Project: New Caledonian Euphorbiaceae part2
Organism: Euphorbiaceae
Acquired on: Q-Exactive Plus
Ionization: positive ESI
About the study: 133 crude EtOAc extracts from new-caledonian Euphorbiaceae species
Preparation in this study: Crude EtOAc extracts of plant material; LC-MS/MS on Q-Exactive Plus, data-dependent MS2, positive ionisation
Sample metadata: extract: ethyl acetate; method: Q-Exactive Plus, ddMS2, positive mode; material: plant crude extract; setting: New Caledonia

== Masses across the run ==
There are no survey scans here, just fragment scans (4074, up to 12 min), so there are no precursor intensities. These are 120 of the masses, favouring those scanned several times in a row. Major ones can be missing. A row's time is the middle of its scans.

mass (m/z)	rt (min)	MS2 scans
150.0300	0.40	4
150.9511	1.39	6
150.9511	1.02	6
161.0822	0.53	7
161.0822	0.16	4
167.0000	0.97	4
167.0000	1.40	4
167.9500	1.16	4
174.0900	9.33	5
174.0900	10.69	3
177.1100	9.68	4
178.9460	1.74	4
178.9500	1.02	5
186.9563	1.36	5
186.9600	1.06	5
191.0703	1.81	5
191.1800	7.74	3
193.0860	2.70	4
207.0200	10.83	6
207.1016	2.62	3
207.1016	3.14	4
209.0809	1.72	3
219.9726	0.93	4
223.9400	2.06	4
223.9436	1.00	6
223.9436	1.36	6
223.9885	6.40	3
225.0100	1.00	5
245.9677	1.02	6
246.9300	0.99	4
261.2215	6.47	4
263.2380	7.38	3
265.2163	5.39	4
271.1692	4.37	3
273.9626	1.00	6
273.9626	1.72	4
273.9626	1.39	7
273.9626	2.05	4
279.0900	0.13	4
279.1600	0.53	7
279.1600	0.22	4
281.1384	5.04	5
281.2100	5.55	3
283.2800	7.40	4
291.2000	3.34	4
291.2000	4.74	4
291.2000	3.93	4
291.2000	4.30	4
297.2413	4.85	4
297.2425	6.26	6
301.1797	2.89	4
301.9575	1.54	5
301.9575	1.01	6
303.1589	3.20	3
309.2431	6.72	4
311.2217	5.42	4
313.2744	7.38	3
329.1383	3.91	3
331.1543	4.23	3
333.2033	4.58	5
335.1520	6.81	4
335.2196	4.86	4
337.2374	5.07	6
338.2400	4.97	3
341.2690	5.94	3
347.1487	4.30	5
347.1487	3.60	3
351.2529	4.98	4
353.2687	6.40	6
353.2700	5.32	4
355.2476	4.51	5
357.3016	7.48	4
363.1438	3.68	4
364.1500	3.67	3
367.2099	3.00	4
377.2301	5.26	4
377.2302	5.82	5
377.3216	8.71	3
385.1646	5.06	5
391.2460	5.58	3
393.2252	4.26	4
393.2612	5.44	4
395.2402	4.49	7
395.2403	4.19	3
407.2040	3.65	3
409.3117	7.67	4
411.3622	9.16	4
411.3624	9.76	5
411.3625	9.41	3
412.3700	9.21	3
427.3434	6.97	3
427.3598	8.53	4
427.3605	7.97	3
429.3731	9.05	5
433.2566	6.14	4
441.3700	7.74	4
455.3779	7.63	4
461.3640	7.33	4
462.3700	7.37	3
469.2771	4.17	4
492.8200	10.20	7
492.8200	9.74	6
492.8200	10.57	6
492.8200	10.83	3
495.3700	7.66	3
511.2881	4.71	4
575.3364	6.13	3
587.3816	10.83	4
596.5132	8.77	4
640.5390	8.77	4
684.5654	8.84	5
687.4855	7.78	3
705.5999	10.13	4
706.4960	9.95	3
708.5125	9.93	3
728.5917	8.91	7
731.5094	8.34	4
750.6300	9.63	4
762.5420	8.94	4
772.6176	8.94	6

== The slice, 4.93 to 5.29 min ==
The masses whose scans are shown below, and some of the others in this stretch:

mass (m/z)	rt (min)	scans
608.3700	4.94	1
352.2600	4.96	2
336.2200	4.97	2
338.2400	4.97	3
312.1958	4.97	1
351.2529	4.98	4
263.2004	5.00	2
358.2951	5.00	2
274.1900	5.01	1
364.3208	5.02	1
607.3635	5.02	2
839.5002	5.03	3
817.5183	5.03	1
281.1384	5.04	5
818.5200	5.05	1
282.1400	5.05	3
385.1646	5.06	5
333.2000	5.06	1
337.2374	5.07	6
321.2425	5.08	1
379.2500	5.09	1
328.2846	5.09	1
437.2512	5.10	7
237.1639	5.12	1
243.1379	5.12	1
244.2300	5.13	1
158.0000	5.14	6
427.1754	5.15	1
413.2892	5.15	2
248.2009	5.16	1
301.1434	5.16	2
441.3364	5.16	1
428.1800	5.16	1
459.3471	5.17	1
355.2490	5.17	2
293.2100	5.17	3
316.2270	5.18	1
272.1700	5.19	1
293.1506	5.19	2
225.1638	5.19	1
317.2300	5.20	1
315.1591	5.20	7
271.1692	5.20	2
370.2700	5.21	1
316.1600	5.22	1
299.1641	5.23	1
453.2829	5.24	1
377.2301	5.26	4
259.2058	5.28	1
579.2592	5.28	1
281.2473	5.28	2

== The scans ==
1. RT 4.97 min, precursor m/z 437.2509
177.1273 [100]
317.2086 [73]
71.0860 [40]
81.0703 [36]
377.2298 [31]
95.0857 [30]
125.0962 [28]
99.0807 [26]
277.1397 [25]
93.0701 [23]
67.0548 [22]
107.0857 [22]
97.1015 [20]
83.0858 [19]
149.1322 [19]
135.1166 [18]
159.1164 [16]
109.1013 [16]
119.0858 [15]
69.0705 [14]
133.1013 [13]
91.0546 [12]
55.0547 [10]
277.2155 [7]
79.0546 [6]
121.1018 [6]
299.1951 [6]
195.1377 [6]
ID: Small ions: 149.1322 C11H17+, 135.1166 C10H15+, 133.1013 C10H13+, 119.0858 C9H11+, 109.1013 C8H13+, 107.0857 C8H11+, 97.1015 C7H13+, 95.0857 C7H11+, 93.0701 C7H9+, 91.0546 C7H7+, 83.0858 C6H11+, 81.0703 C6H9+, 79.0546 C6H7+, 71.0860 C5H11+, 69.0705 C5H9+, 67.0548 C5H7+, 55.0547 C4H7+.

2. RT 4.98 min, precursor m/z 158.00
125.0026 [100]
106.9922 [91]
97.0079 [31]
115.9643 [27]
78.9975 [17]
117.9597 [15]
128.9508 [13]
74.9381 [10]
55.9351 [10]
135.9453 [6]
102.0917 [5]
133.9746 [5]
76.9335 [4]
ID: Likely inorganic or metal-containing ion. A better scan would help confirm this.

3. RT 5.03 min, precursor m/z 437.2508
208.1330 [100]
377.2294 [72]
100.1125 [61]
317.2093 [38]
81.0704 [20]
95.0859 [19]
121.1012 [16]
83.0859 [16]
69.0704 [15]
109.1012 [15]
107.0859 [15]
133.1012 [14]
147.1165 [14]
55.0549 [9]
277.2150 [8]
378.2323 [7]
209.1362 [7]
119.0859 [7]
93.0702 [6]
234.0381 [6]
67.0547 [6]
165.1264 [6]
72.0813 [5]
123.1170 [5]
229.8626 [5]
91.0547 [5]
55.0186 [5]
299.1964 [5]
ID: Small ions: 147.1165 C11H15+, 133.1012 C10H13+, 119.0859 C9H11+, 109.1012 C8H13+, 107.0859 C8H11+, 100.1125 C6H14N+, 95.0859 C7H11+, 93.0702 C7H9+, 83.0859 C6H11+, 81.0704 C6H9+, 69.0704 C5H9+, 67.0547 C5H7+, 55.0549 C4H7+.

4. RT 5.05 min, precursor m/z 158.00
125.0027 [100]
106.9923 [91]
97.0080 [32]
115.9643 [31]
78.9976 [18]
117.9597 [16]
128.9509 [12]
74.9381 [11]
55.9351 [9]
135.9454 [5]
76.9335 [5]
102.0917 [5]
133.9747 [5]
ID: Likely inorganic or metal-containing ion. A better scan would help confirm this.

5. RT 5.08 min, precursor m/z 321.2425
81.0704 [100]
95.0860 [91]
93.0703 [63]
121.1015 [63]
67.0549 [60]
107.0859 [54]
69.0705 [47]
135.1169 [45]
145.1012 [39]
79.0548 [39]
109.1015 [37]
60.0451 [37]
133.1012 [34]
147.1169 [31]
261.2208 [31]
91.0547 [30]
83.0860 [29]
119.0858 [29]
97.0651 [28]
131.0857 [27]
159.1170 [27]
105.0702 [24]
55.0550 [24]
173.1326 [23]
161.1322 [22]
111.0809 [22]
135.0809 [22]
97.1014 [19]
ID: Small ions: 173.1326 C13H17+, 161.1322 C12H17+, 159.1170 C12H15+, 147.1169 C11H15+, 145.1012 C11H13+, 135.1169 C10H15+, 133.1012 C10H13+, 131.0857 C10H11+, 119.0858 C9H11+, 109.1015 C8H13+, 107.0859 C8H11+, 105.0702 C8H9+, 97.1014 C7H13+, 95.0860 C7H11+, 93.0703 C7H9+, 91.0547 C7H7+, 83.0860 C6H11+, 81.0704 C6H9+, 79.0548 C6H7+, 69.0705 C5H9+, 67.0549 C5H7+, 60.0451 C2H6NO+, 55.0550 C4H7+.

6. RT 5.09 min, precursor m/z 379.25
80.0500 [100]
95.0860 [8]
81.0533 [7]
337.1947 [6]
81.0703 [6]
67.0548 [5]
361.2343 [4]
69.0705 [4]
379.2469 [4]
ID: Small ions: 95.0860 C7H11+, 81.0703 C6H9+, 80.0500 C5H6N+.

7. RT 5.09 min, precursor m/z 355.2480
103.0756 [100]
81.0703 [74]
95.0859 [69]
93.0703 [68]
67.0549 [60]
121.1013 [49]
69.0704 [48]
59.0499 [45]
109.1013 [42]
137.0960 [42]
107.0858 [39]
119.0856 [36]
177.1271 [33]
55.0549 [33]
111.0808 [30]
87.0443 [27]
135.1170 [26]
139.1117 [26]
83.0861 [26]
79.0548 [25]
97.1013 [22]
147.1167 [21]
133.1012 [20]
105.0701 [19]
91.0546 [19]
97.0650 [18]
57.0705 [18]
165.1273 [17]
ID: Small ions: 147.1167 C11H15+, 135.1170 C10H15+, 133.1012 C10H13+, 119.0856 C9H11+, 109.1013 C8H13+, 107.0858 C8H11+, 105.0701 C8H9+, 97.1013 C7H13+, 95.0859 C7H11+, 93.0703 C7H9+, 91.0546 C7H7+, 87.0443 C4H7O2+, 83.0861 C6H11+, 81.0703 C6H9+, 79.0548 C6H7+, 69.0704 C5H9+, 67.0549 C5H7+, 59.0499 C3H7O+, 57.0705 C4H9+, 55.0549 C4H7+. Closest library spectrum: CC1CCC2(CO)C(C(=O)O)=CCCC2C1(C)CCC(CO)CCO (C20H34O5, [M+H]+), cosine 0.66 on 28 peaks; too weak to name it.

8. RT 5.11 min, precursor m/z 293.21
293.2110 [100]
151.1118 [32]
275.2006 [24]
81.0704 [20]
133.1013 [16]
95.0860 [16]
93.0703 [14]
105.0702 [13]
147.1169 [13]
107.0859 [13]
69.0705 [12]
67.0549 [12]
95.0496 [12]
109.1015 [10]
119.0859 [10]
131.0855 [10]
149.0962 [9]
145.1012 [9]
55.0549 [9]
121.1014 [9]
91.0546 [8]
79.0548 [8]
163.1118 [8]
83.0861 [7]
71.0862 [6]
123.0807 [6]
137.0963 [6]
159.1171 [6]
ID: [M+H-H2O]+ of FA 18:3;O2, C18H30O4; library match, given at the level the spectrum supports.
Peak assignments:
- 55.0549 C4H7+
- 67.0549 C5H7+
- 69.0705 C5H9+
- 79.0548 C6H7+
- 81.0704 C6H9+
- 83.0861 C6H11+
- 91.0546 C7H7+
- 93.0703 C7H9+
- 95.0496 C6H7O+ loss of C12H22O2
- 95.0860 C7H11+ loss of C11H18O3
- 105.0702 C8H9+ loss of C10H20O3
- 107.0859 C8H11+ loss of C10H18O3
- 109.1015 C8H13+ loss of C10H16O3
- 119.0859 C9H11+ loss of C9H18O3
- 123.0807 C8H11O+ loss of C10H18O2
- 131.0855 C10H11+ loss of C8H18O3
- 133.1013 C10H13+ loss of C8H16O3
- 137.0963 C9H13O+ loss of C9H16O2
- 145.1012 C11H13+ loss of C7H16O3
- 147.1169 C11H15+ loss of C7H14O3
- 149.0962 C10H13O+ loss of C8H16O2
- 151.1118 C10H15O+ loss of C8H14O2
- 159.1171 C12H15+ loss of C6H14O3
- 163.1118 C11H15O+ loss of C7H14O2
- 275.2006 C18H27O2+ loss of H2O
- 293.2110 C18H29O3+ precursor

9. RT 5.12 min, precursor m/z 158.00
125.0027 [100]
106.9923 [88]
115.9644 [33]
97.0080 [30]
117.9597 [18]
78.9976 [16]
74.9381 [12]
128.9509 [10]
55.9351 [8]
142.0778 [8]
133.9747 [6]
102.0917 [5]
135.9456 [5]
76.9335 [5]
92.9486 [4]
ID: Likely inorganic or metal-containing ion. A better scan would help confirm this.

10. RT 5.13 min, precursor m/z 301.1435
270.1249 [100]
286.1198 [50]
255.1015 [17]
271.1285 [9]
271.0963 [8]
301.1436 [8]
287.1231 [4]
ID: Putatively 2,3,5,7-tetramethoxy-9,10-dihydrophenanthrene (C18H20O4, [M+H]+): c12cc(OC)c(OC)cc1CCc1cc(OC)cc(OC)c1-2.
Peak assignments:
- 255.1015 C16H15O3+ loss of C2H6O
- 270.1249 C17H18O3+•
- 271.0963 C16H15O4+ loss of C2H6
- 286.1198 C17H18O4+•
- 301.1436 C18H21O4+ precursor

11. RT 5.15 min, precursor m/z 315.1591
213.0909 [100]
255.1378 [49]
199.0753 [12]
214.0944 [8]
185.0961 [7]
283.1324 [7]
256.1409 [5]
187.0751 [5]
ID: No confident match or formula.

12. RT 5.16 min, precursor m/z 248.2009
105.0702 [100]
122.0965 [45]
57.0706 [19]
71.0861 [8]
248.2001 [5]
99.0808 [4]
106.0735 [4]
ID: C16H25NO, [M+H]+: CCCCCCCC(=O)NCCc1ccccc1 or an isomer (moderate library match).
Peak assignments:
- 105.0702 C8H9+ loss of C8H17NO
- 122.0965 C8H12N+ loss of C8H14O
- 248.2001 C16H26NO+ precursor

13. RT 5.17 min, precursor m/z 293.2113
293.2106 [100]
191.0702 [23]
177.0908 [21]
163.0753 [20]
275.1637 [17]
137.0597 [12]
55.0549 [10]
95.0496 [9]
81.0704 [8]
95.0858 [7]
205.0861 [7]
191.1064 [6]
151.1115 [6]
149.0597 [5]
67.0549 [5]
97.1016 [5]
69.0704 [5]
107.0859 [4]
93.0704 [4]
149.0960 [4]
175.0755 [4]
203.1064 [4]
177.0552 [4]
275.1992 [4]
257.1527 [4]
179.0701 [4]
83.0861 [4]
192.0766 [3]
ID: Small ions: 107.0859 C8H11+, 97.1016 C7H13+, 95.0858 C7H11+, 93.0704 C7H9+, 83.0861 C6H11+, 81.0704 C6H9+, 69.0704 C5H9+, 67.0549 C5H7+, 55.0549 C4H7+.

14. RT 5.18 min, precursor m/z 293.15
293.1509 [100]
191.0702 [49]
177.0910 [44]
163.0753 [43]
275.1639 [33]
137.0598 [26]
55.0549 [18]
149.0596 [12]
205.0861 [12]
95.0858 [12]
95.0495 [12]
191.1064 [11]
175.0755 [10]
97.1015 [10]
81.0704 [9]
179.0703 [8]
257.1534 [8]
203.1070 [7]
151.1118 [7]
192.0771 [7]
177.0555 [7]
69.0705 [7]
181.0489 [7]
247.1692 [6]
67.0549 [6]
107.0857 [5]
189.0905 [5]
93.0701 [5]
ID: Small ions: 107.0857 C8H11+, 97.1015 C7H13+, 95.0858 C7H11+, 93.0701 C7H9+, 81.0704 C6H9+, 69.0705 C5H9+, 67.0549 C5H7+, 55.0549 C4H7+.

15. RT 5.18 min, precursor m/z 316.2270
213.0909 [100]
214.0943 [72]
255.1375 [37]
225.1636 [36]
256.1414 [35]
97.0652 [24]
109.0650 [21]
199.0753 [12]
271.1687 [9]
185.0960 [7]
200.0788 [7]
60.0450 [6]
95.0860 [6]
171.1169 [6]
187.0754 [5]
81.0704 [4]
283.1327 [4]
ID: Small ions: 171.1169 C13H15+, 95.0860 C7H11+, 60.0450 C2H6NO+.

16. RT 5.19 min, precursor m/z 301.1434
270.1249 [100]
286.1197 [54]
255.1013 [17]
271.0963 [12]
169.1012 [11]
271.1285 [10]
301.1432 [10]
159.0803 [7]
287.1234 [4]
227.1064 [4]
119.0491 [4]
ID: Level 3: C18H20O4 | [M+H]+ | 2,3,5,7-tetramethoxy-9,10-dihydrophenanthrene or isomer | COc1cc2c(c(OC)c1)-c1cc(OC)c(OC)cc1CC2.
Peak assignments:
- 227.1064 C15H15O2+ loss of C3H6O2
- 255.1013 C16H15O3+ loss of C2H6O
- 270.1249 C17H18O3+•
- 271.0963 C16H15O4+ loss of C2H6
- 286.1197 C17H18O4+•
- 301.1432 C18H21O4+ precursor

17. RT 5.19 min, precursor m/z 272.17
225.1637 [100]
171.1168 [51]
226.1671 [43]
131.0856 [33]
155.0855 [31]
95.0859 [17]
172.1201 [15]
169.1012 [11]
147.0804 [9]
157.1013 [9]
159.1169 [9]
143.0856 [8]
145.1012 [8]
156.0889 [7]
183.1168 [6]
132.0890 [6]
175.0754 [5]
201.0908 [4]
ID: Small ions: 95.0859 C7H11+.

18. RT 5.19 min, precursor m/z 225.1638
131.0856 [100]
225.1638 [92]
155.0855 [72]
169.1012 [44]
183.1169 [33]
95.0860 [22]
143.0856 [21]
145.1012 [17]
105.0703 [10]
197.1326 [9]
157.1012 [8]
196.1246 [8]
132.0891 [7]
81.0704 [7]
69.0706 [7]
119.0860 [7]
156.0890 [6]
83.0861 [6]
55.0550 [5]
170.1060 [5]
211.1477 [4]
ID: Small ions: 169.1012 C13H13+, 157.1012 C12H13+, 155.0855 C12H11+, 145.1012 C11H13+, 143.0856 C11H11+, 131.0856 C10H11+, 119.0860 C9H11+, 105.0703 C8H9+, 95.0860 C7H11+, 83.0861 C6H11+, 81.0704 C6H9+, 69.0706 C5H9+, 55.0550 C4H7+.

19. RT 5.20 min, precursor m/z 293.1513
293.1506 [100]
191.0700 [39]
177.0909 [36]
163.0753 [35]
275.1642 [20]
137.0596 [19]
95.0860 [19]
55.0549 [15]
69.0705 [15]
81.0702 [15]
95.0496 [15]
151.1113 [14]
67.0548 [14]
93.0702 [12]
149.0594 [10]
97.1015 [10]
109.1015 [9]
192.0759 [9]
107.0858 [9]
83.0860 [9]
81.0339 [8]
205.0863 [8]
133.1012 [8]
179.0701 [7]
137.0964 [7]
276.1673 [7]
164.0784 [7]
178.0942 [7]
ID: Small ions: 133.1012 C10H13+, 109.1015 C8H13+, 107.0858 C8H11+, 97.1015 C7H13+, 95.0860 C7H11+, 93.0702 C7H9+, 83.0860 C6H11+, 81.0702 C6H9+, 69.0705 C5H9+, 67.0548 C5H7+, 55.0549 C4H7+.

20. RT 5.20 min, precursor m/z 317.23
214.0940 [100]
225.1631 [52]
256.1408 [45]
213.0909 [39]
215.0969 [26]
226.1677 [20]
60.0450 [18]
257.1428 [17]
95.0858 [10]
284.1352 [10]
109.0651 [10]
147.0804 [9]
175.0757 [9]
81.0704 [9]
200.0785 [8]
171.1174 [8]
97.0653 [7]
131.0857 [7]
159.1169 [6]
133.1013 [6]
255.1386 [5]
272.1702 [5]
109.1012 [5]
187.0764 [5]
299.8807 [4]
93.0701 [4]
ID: Tentative composition C20H30NO2+. The selected precursor is its M+1 isotope peak.

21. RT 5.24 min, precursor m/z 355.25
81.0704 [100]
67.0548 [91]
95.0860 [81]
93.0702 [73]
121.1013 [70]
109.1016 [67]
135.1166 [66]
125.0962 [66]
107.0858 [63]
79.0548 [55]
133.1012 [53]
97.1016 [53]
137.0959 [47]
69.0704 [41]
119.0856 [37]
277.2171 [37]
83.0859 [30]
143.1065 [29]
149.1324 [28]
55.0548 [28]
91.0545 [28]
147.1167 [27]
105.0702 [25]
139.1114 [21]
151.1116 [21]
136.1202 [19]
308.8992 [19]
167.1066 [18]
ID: C20H34O5, [M+H]+: CC1CCC2(CO)C(C(=O)O)=CCCC2C1(C)CCC(CO)CCO or an isomer (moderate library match).
Peak assignments:
- 55.0548 C4H7+
- 67.0548 C5H7+
- 69.0704 C5H9+
- 79.0548 C6H7+
- 81.0704 C6H9+
- 83.0859 C6H11+
- 91.0545 C7H7+
- 93.0702 C7H9+
- 95.0860 C7H11+
- 105.0702 C8H9+
- 107.0858 C8H11+
- 109.1016 C8H13+
- 119.0856 C9H11+
- 133.1012 C10H13+
- 135.1166 C10H15+
- 147.1167 C11H15+

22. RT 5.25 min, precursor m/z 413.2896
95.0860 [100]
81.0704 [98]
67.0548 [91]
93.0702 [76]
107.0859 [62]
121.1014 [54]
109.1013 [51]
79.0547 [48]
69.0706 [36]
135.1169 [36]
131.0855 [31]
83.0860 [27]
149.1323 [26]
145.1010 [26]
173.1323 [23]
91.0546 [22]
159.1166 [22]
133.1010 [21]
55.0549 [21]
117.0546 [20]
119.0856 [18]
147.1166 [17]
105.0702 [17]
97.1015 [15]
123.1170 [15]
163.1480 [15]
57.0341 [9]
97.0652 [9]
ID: Formula C23H40O6, ion [M+H]+. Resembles 2-[(E)-11-hydroxy-6-(hydroxymethyl)-2,4,8,10-tetramethyldodec-2-enylidene]-4-methylpentanedioic acid (CC(=CC(C)CC(CO)CC(C)CC(C)C(C)O)C=C(CC(C)C(=O)O)C(=O)O) but not peak for peak; possibly an isomer. Branching and double-bond position are not determined by this spectrum.
Peak assignments:
- 55.0549 C4H7+
- 67.0548 C5H7+
- 69.0706 C5H9+
- 79.0547 C6H7+
- 81.0704 C6H9+
- 83.0860 C6H11+
- 91.0546 C7H7+
- 93.0702 C7H9+
- 95.0860 C7H11+
- 97.1015 C7H13+
- 105.0702 C8H9+
- 107.0859 C8H11+
- 109.1013 C8H13+
- 119.0856 C9H11+
- 123.1170 C9H15+
- 131.0855 C10H11+
- 133.1010 C10H13+
- 135.1169 C10H15+
- 145.1010 C11H13+
- 147.1166 C11H15+
- 159.1166 C12H15+
- 173.1323 C13H17+

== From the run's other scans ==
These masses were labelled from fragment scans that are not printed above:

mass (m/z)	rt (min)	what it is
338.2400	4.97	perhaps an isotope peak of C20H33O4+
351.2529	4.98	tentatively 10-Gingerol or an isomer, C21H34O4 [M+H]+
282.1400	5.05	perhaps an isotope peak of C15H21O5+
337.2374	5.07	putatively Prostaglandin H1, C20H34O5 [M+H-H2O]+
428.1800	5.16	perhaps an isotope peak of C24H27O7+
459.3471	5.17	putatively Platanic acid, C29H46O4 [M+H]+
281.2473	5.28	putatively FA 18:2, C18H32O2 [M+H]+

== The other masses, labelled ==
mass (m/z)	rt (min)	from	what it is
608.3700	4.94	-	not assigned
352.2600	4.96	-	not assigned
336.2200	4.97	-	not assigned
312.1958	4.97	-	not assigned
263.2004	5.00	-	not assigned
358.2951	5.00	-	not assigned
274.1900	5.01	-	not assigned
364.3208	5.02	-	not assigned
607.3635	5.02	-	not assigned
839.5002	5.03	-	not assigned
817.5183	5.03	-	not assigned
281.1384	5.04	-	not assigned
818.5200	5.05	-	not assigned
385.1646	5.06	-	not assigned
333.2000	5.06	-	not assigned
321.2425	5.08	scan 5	not assigned
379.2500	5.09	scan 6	not assigned
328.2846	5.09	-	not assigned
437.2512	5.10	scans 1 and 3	not assigned
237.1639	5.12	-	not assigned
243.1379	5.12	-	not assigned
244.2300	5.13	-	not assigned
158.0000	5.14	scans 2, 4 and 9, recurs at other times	probably an inorganic or metal-containing ion (perhaps background, or a peak's tail)
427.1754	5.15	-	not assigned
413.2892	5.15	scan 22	tentatively 2-[(E)-11-hydroxy-6-(hydroxymethyl)-2,4,8,10-tetramethyldodec-2-enylidene]-4-methylpentanedioic acid or an isomer, C23H40O6 [M+H]+
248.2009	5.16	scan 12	tentatively CCCCCCCC(=O)NCCc1ccccc1 or an isomer, C16H25NO [M+H]+
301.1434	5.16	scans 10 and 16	putatively 2,3,5,7-tetramethoxy-9,10-dihydrophenanthrene, C18H20O4 [M+H]+
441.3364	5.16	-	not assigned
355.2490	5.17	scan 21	tentatively CC1CCC2(CO)C(C(=O)O)=CCCC2C1(C)CCC(CO)CCO or an isomer, C20H34O5 [M+H]+
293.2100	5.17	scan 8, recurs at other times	putatively FA 18:3;O2, C18H30O4 [M+H-H2O]+ (perhaps background, or a peak's tail)
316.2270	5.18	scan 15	not assigned
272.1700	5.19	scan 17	not assigned
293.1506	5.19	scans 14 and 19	not assigned
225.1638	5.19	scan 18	not assigned
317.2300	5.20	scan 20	perhaps an isotope peak of C20H30NO2+
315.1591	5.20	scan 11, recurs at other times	not assigned (perhaps background, or a peak's tail)
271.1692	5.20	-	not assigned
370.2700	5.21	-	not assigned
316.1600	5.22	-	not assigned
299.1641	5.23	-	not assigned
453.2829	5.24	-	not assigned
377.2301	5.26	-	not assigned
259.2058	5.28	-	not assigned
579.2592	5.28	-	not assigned